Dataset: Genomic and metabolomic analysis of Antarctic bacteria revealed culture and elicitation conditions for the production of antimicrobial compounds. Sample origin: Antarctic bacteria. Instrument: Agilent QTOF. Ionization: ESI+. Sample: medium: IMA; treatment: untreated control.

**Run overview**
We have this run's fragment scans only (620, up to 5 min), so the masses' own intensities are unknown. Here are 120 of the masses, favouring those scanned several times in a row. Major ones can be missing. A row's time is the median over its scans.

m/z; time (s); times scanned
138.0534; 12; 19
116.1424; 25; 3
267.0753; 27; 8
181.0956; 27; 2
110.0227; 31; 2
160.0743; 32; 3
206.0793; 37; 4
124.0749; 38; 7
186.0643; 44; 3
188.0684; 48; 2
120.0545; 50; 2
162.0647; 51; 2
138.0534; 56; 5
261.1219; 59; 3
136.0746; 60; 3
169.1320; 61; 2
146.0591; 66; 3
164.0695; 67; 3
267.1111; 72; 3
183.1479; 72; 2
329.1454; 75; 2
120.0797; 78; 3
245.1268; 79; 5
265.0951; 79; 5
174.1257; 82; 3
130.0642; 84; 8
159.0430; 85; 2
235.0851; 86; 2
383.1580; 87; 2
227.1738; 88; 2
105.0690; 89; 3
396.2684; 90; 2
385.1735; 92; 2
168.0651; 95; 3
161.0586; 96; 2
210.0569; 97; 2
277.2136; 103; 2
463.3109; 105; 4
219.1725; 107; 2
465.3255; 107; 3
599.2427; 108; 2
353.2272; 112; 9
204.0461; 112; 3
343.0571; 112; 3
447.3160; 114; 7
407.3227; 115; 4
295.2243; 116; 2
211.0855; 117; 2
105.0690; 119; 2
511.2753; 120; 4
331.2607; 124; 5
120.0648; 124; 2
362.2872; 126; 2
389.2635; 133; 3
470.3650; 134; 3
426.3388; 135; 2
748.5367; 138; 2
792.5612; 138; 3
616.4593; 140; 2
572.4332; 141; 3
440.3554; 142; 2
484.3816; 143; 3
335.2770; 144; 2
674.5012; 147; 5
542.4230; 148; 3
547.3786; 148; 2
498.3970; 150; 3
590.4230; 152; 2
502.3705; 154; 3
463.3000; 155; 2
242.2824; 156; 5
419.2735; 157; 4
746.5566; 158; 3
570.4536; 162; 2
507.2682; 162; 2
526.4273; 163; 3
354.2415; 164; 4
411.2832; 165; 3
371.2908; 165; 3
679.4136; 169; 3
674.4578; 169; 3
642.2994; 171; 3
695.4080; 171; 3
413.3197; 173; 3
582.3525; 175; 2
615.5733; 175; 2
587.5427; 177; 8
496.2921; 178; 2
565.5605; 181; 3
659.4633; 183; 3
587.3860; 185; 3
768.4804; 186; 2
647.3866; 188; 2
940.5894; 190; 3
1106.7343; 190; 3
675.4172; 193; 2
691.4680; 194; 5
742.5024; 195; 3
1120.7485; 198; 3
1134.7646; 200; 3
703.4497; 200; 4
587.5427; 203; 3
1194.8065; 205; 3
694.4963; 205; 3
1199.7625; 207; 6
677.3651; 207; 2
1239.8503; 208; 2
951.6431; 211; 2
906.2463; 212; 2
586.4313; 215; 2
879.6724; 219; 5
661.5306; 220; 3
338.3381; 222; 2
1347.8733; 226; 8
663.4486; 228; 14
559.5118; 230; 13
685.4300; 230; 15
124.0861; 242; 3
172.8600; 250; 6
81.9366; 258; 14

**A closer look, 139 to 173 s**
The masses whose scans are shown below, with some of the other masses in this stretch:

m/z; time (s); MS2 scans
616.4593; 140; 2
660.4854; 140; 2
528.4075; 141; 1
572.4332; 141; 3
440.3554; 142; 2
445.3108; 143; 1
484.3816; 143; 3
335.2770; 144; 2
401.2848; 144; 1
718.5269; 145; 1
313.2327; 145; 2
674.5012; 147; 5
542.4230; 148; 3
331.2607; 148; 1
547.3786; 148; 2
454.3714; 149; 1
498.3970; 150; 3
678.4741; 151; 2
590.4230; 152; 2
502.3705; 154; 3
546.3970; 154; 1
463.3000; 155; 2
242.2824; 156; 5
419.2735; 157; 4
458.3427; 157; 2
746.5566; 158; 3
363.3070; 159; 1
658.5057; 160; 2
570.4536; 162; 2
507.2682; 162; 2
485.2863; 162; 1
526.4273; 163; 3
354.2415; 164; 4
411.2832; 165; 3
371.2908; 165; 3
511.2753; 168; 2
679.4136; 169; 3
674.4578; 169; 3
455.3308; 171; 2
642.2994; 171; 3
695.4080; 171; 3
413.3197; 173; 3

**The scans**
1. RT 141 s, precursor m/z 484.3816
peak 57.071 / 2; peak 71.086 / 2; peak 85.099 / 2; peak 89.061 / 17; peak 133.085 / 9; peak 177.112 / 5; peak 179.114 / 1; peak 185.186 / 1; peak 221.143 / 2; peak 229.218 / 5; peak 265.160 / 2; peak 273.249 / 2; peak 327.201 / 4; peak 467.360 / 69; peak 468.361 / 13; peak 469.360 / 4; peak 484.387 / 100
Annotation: [M+NH4]+ of C24H50O8; a weak lead is CCCCCCCCCCOCCOCCOCCOCCOCCOCCOCCO or something close to it. (p = 0.57).
Annotated peaks:
- 89.061: C4H9O2+
- 133.085: C6H13O3+
- 177.112: C8H17O4+
- 327.201: C14H31O8+
- 467.360: C24H51O8+ (NH3 lost)
- 484.387: C24H54NO8+ precursor

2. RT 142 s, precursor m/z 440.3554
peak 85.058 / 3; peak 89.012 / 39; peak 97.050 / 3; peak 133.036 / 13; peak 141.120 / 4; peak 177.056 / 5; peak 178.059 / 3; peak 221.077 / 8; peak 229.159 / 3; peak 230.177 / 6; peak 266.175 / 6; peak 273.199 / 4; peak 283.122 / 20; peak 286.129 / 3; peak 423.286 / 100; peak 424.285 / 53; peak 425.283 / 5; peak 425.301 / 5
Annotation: The ion is C22H50NO7+. A better scan would help confirm this. Much of the strong signal is not assigned to this ion.

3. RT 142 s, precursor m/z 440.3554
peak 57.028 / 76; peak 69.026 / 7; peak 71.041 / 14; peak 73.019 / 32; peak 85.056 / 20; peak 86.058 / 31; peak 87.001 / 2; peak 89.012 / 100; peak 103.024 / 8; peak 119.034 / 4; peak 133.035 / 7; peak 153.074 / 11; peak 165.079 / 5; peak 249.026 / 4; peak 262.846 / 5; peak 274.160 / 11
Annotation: Tentative composition C22H50NO7+. A better scan would help confirm this. Much of the strong signal is not assigned to this ion.

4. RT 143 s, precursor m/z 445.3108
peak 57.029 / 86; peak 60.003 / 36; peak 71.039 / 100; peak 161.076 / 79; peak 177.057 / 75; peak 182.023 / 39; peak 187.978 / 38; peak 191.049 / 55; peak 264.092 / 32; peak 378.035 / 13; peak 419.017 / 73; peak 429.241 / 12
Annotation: Tentative composition C22H46NaO7+. Another ion of the same compound would help confirm this. Much of the strong signal is not assigned to this ion.

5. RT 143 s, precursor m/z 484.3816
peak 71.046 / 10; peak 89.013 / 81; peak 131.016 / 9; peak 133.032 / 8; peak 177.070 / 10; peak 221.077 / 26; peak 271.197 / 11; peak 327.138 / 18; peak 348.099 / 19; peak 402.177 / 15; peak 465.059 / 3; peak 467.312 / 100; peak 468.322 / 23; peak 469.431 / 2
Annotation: The ion is C24H54NO8+. A better scan would help confirm this. Much of the strong signal is not assigned to this ion.

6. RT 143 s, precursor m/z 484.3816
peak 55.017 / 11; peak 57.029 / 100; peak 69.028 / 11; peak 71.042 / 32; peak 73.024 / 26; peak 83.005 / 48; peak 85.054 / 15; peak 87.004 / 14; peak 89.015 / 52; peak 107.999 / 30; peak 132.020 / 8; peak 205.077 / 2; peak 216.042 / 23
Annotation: Tentative composition C24H54NO8+. A better scan would help confirm this. Much of the strong signal is not assigned to this ion.

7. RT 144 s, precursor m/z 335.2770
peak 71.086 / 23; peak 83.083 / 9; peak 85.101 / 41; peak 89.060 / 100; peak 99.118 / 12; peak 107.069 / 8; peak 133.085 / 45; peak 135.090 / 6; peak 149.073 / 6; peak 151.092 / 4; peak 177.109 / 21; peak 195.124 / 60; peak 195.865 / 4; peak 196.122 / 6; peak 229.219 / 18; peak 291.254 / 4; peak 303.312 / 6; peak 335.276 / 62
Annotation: [M+H]+ of C18H38O5; a weak lead is 2-[2-[2-(2-decoxyethoxy)ethoxy]ethoxy]ethanol, CCCCCCCCCCOCCOCCOCCOCCO or something close to it. (p = 0.54). Class: Organooxygen compounds.
Annotated peaks:
- 71.086: C5H11+
- 85.101: C6H13+
- 99.118: C7H15+
- 107.069: C4H11O3+
- 195.124: C8H19O5+
- 291.254: C16H35O4+ (C2H4O lost)
- 335.276: C18H39O5+ precursor

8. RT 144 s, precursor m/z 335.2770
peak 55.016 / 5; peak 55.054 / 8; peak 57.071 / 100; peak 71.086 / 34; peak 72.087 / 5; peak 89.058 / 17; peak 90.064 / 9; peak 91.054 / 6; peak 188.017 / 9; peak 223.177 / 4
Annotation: C18H39O5+; most likely C18H38O5 as [M+H]+. No structure assigned. (p = 0.81). Class: Organooxygen compounds. A better scan would help confirm this.
Annotated peaks:
- 55.016: C3H3O+
- 55.054: C4H7+
- 57.071: C4H9+
- 71.086: C5H11+
- 91.054: C7H7+
Chance of each structure for C18H38O5 [M+H]+:
- 13% 2-[2-[2-(2-decoxyethoxy)ethoxy]ethoxy]ethanol, CCCCCCCCCCOCCOCCOCCOCCO
- 4% 1-[2-[2-[2-(2-butoxyethoxy)ethoxy]ethoxy]ethoxy]hexane, CCCCCCOCCOCCOCCOCCOCCCC
- 83% something else

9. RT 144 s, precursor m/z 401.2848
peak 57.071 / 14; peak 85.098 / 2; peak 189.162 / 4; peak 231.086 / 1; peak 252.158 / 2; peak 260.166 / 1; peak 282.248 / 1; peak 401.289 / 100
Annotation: [M+Na]+ of C20H42O6; a weak lead is 2-[2-[2-[2-(2-decoxyethoxy)ethoxy]ethoxy]ethoxy]ethanol, CCCCCCCCCCOCCOCCOCCOCCOCCO or something close to it. (p = 0.62). Class: Organooxygen compounds. Another ion of the same compound would help confirm this.
Annotated peaks:
- 57.071: C4H9+
- 401.289: C20H42NaO6+ precursor

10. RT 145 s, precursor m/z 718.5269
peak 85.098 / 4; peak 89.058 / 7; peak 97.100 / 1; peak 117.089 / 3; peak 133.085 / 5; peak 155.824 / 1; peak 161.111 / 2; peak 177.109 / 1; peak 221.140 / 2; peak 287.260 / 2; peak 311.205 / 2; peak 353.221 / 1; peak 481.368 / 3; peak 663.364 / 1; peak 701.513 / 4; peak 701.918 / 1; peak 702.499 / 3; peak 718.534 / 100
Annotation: Tentative composition C35H76NO13+. (p = 0.51).
Annotated peaks:
- 89.058: C4H9O2+
- 97.100: C7H13+
- 117.089: C6H13O2+
- 133.085: C6H13O3+
- 311.205: C14H31O7+
- 481.368: C25H53O8+
- 702.499: C34H72NO13+ (CH4 lost)
- 718.534: C35H76NO13+ precursor

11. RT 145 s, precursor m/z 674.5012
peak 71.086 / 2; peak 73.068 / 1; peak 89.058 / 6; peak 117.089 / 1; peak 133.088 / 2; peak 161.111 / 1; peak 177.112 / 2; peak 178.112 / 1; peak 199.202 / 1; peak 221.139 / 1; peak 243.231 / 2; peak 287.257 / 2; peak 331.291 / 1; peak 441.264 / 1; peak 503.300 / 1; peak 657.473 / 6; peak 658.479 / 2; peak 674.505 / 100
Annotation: The ion is C33H72NO12+. (p = 0.99). Class: Organooxygen compounds.
Annotated peaks:
- 71.086: C5H11+
- 89.058: C4H9O2+
- 177.112: C8H17O4+
- 221.139: C10H21O5+
- 243.231: C15H31O2+
- 287.257: C17H35O3+
- 503.300: C22H47O12+
- 657.473: C33H69O12+ (NH3 lost)
- 674.505: C33H72NO12+ precursor

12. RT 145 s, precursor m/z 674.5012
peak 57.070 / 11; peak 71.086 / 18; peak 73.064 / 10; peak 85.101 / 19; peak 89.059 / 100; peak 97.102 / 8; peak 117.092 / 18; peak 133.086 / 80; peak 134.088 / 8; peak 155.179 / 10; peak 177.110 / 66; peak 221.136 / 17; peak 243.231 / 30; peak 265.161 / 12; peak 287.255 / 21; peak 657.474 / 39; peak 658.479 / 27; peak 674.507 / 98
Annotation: [M+NH4]+ of C33H68O12; a weak lead is CCCCCCCCCCCOCCOCCOCCOCCOCCOCCOCCOCCOCCOCCOCCO or something close to it. (p = 0.58). Class: Organooxygen compounds.
Annotated peaks:
- 57.070: C4H9+
- 71.086: C5H11+
- 73.064: C4H9O+
- 85.101: C6H13+
- 89.059: C4H9O2+
- 97.102: C7H13+
- 117.092: C6H13O2+
- 133.086: C6H13O3+
- 155.179: C11H23+
- 177.110: C8H17O4+
- 221.136: C10H21O5+
- 243.231: C15H31O2+
- 287.255: C17H35O3+
- 657.474: C33H69O12+ (NH3 lost)
- 674.507: C33H72NO12+ precursor

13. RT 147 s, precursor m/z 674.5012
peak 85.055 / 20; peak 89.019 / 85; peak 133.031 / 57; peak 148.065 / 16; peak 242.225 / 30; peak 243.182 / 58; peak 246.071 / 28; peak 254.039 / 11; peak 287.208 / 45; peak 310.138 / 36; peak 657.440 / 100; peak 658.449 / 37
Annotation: Tentative composition C33H72NO12+. A better scan would help confirm this.

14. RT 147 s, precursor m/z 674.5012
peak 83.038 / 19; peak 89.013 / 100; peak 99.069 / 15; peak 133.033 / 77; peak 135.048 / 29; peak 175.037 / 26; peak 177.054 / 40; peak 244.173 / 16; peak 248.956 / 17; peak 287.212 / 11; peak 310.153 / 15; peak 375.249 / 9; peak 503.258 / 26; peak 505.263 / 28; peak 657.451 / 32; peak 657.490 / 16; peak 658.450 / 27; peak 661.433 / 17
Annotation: Tentative composition C33H72NO12+. A better scan would help confirm this. Much of the strong signal is not assigned to this ion.

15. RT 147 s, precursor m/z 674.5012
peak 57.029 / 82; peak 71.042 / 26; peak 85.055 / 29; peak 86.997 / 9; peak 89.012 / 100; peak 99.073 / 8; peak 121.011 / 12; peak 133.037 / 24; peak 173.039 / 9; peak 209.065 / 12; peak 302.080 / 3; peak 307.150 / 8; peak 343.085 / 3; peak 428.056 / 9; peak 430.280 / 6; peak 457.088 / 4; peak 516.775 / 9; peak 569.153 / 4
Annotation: Tentative composition C33H72NO12+. A better scan would help confirm this. Much of the strong signal is not assigned to this ion.

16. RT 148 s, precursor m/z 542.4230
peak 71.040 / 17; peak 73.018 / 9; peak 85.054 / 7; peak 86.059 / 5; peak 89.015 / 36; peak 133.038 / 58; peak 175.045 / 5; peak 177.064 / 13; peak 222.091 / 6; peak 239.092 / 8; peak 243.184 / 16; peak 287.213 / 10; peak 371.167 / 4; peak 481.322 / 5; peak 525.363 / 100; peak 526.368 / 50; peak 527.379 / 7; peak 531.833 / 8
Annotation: The ion is C27H60NO9+. A better scan would help confirm this.

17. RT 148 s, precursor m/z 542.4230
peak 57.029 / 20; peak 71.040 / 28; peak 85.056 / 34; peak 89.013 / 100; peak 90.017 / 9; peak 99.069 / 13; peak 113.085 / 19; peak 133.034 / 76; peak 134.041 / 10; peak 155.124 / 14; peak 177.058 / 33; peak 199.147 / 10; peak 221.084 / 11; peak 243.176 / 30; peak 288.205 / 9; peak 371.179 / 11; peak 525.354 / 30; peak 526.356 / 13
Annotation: Tentative composition C27H60NO9+. A better scan would help confirm this. Much of the strong signal is not assigned to this ion.

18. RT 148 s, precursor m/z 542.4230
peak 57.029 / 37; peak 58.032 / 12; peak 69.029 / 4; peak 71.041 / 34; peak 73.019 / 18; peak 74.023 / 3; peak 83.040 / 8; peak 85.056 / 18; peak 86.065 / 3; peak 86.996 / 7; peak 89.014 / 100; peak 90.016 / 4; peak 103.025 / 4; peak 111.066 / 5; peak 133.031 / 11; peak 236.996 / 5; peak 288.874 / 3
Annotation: Tentative composition C27H60NO9+. A better scan would help confirm this. Much of the strong signal is not assigned to this ion.

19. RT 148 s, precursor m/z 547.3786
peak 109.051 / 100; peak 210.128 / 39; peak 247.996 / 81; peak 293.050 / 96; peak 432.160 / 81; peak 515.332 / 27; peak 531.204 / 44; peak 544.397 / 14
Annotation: The ion is C27H56NaO9+. Another ion of the same compound would help confirm this.

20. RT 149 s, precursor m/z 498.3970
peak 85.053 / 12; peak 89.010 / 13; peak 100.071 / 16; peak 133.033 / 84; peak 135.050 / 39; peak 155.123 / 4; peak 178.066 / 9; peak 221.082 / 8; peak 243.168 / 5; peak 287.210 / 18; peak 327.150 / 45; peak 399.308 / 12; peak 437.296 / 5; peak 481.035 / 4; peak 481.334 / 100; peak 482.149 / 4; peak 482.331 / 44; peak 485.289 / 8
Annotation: Tentative composition C25H56NO8+. A better scan would help confirm this. Much of the strong signal is not assigned to this ion.

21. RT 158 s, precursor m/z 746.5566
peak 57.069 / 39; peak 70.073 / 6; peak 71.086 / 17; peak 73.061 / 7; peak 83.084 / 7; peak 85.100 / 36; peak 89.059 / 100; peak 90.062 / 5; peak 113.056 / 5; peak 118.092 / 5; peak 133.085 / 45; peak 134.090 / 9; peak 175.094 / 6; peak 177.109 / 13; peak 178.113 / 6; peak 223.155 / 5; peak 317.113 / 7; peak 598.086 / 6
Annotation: C37H80NO13+; most likely C37H76O13 as [M+NH4]+. No structure assigned. (p = 0.94). Class: Organooxygen compounds.
Annotated peaks:
- 57.069: C4H9+
- 71.086: C5H11+
- 83.084: C6H11+
- 85.100: C6H13+
- 89.059: C4H9O2+
- 133.085: C6H13O3+

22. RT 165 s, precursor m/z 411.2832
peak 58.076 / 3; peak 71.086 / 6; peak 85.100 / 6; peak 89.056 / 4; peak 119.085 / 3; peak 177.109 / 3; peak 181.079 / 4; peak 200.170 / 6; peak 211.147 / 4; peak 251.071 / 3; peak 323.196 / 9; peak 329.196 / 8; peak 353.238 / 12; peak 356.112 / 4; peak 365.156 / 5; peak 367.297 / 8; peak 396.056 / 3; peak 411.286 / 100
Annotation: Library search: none. No formula scored well. Precursor loses CO2 to 367.297. By mass alone: 85.100 C6H13+, 71.086 C5H11+.

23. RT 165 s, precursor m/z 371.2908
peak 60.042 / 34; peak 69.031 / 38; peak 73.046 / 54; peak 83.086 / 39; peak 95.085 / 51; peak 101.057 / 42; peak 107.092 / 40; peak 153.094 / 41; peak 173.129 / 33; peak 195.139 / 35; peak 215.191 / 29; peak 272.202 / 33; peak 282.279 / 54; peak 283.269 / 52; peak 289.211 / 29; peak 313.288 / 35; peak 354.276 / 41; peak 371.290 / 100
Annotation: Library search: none. No formula scored well. By mass alone: 83.086 C6H11+.

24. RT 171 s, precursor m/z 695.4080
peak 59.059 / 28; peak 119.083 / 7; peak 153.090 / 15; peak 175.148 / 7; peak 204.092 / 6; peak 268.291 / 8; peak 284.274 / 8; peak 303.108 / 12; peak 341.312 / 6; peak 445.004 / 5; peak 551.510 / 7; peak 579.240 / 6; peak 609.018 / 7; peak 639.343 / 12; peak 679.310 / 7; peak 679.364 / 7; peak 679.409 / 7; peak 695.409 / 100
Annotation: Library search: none. No formula scored well. Precursor loses C4H8 to 639.343. By mass alone: 59.059 C2H7N2+.

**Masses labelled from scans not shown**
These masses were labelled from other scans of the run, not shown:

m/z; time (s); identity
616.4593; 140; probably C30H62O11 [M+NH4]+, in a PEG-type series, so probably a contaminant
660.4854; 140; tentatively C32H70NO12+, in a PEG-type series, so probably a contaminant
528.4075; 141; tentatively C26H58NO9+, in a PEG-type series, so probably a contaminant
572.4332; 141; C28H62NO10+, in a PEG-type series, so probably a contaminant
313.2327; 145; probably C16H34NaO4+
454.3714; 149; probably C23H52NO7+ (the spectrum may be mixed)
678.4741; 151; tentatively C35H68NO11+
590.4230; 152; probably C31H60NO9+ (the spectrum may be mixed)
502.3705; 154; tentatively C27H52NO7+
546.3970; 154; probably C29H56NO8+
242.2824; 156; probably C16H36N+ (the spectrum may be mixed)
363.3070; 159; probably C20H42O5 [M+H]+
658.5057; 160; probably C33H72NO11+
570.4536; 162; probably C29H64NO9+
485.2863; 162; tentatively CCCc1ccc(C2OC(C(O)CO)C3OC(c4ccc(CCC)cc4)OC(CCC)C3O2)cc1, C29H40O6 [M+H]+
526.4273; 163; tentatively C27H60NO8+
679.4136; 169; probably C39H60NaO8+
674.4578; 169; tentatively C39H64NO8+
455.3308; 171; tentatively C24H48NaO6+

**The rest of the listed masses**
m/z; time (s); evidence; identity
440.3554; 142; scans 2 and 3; probably C22H50NO7+ (the spectrum may be mixed), in a PEG-type series, so probably a contaminant
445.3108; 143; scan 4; tentatively C22H46NaO7+ (the spectrum may be mixed)
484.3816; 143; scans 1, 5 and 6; tentatively CCCCCCCCCCOCCOCCOCCOCCOCCOCCOCCO or an isomer, C24H50O8 [M+NH4]+, usually a lab contaminant
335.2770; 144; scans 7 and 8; tentatively 2-[2-[2-(2-decoxyethoxy)ethoxy]ethoxy]ethanol or an isomer, C18H38O5 [M+H]+, usually a lab contaminant
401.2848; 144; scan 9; tentatively 2-[2-[2-[2-(2-decoxyethoxy)ethoxy]ethoxy]ethoxy]ethanol or an isomer, C20H42O6 [M+Na]+, usually a lab contaminant
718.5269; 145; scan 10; tentatively C35H76NO13+
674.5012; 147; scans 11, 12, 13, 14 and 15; tentatively CCCCCCCCCCCOCCOCCOCCOCCOCCOCCOCCOCCOCCOCCOCCO or an isomer, C33H68O12 [M+NH4]+, usually a lab contaminant
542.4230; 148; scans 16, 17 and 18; probably C27H60NO9+
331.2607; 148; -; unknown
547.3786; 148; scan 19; probably C27H56NaO9+
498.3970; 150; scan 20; tentatively C25H56NO8+ (the spectrum may be mixed)
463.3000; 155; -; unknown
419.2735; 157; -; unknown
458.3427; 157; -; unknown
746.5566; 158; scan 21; probably C37H76O13 [M+NH4]+
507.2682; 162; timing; probably [M+Na]+ of the molecule that gives 485.2863 (C29H40O6)
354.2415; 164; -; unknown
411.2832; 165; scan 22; unknown
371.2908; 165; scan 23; unknown
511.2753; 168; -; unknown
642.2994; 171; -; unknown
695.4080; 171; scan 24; unknown
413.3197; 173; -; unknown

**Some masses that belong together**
- At 162 s, 2 masses probably come from one molecule, tentatively CCCc1ccc(C2OC(C(O)CO)C3OC(c4ccc(CCC)cc4)OC(CCC)C3O2)cc1 (C29H40O6): 485.2863 [M+H]+ and 507.2682 [M+Na]+.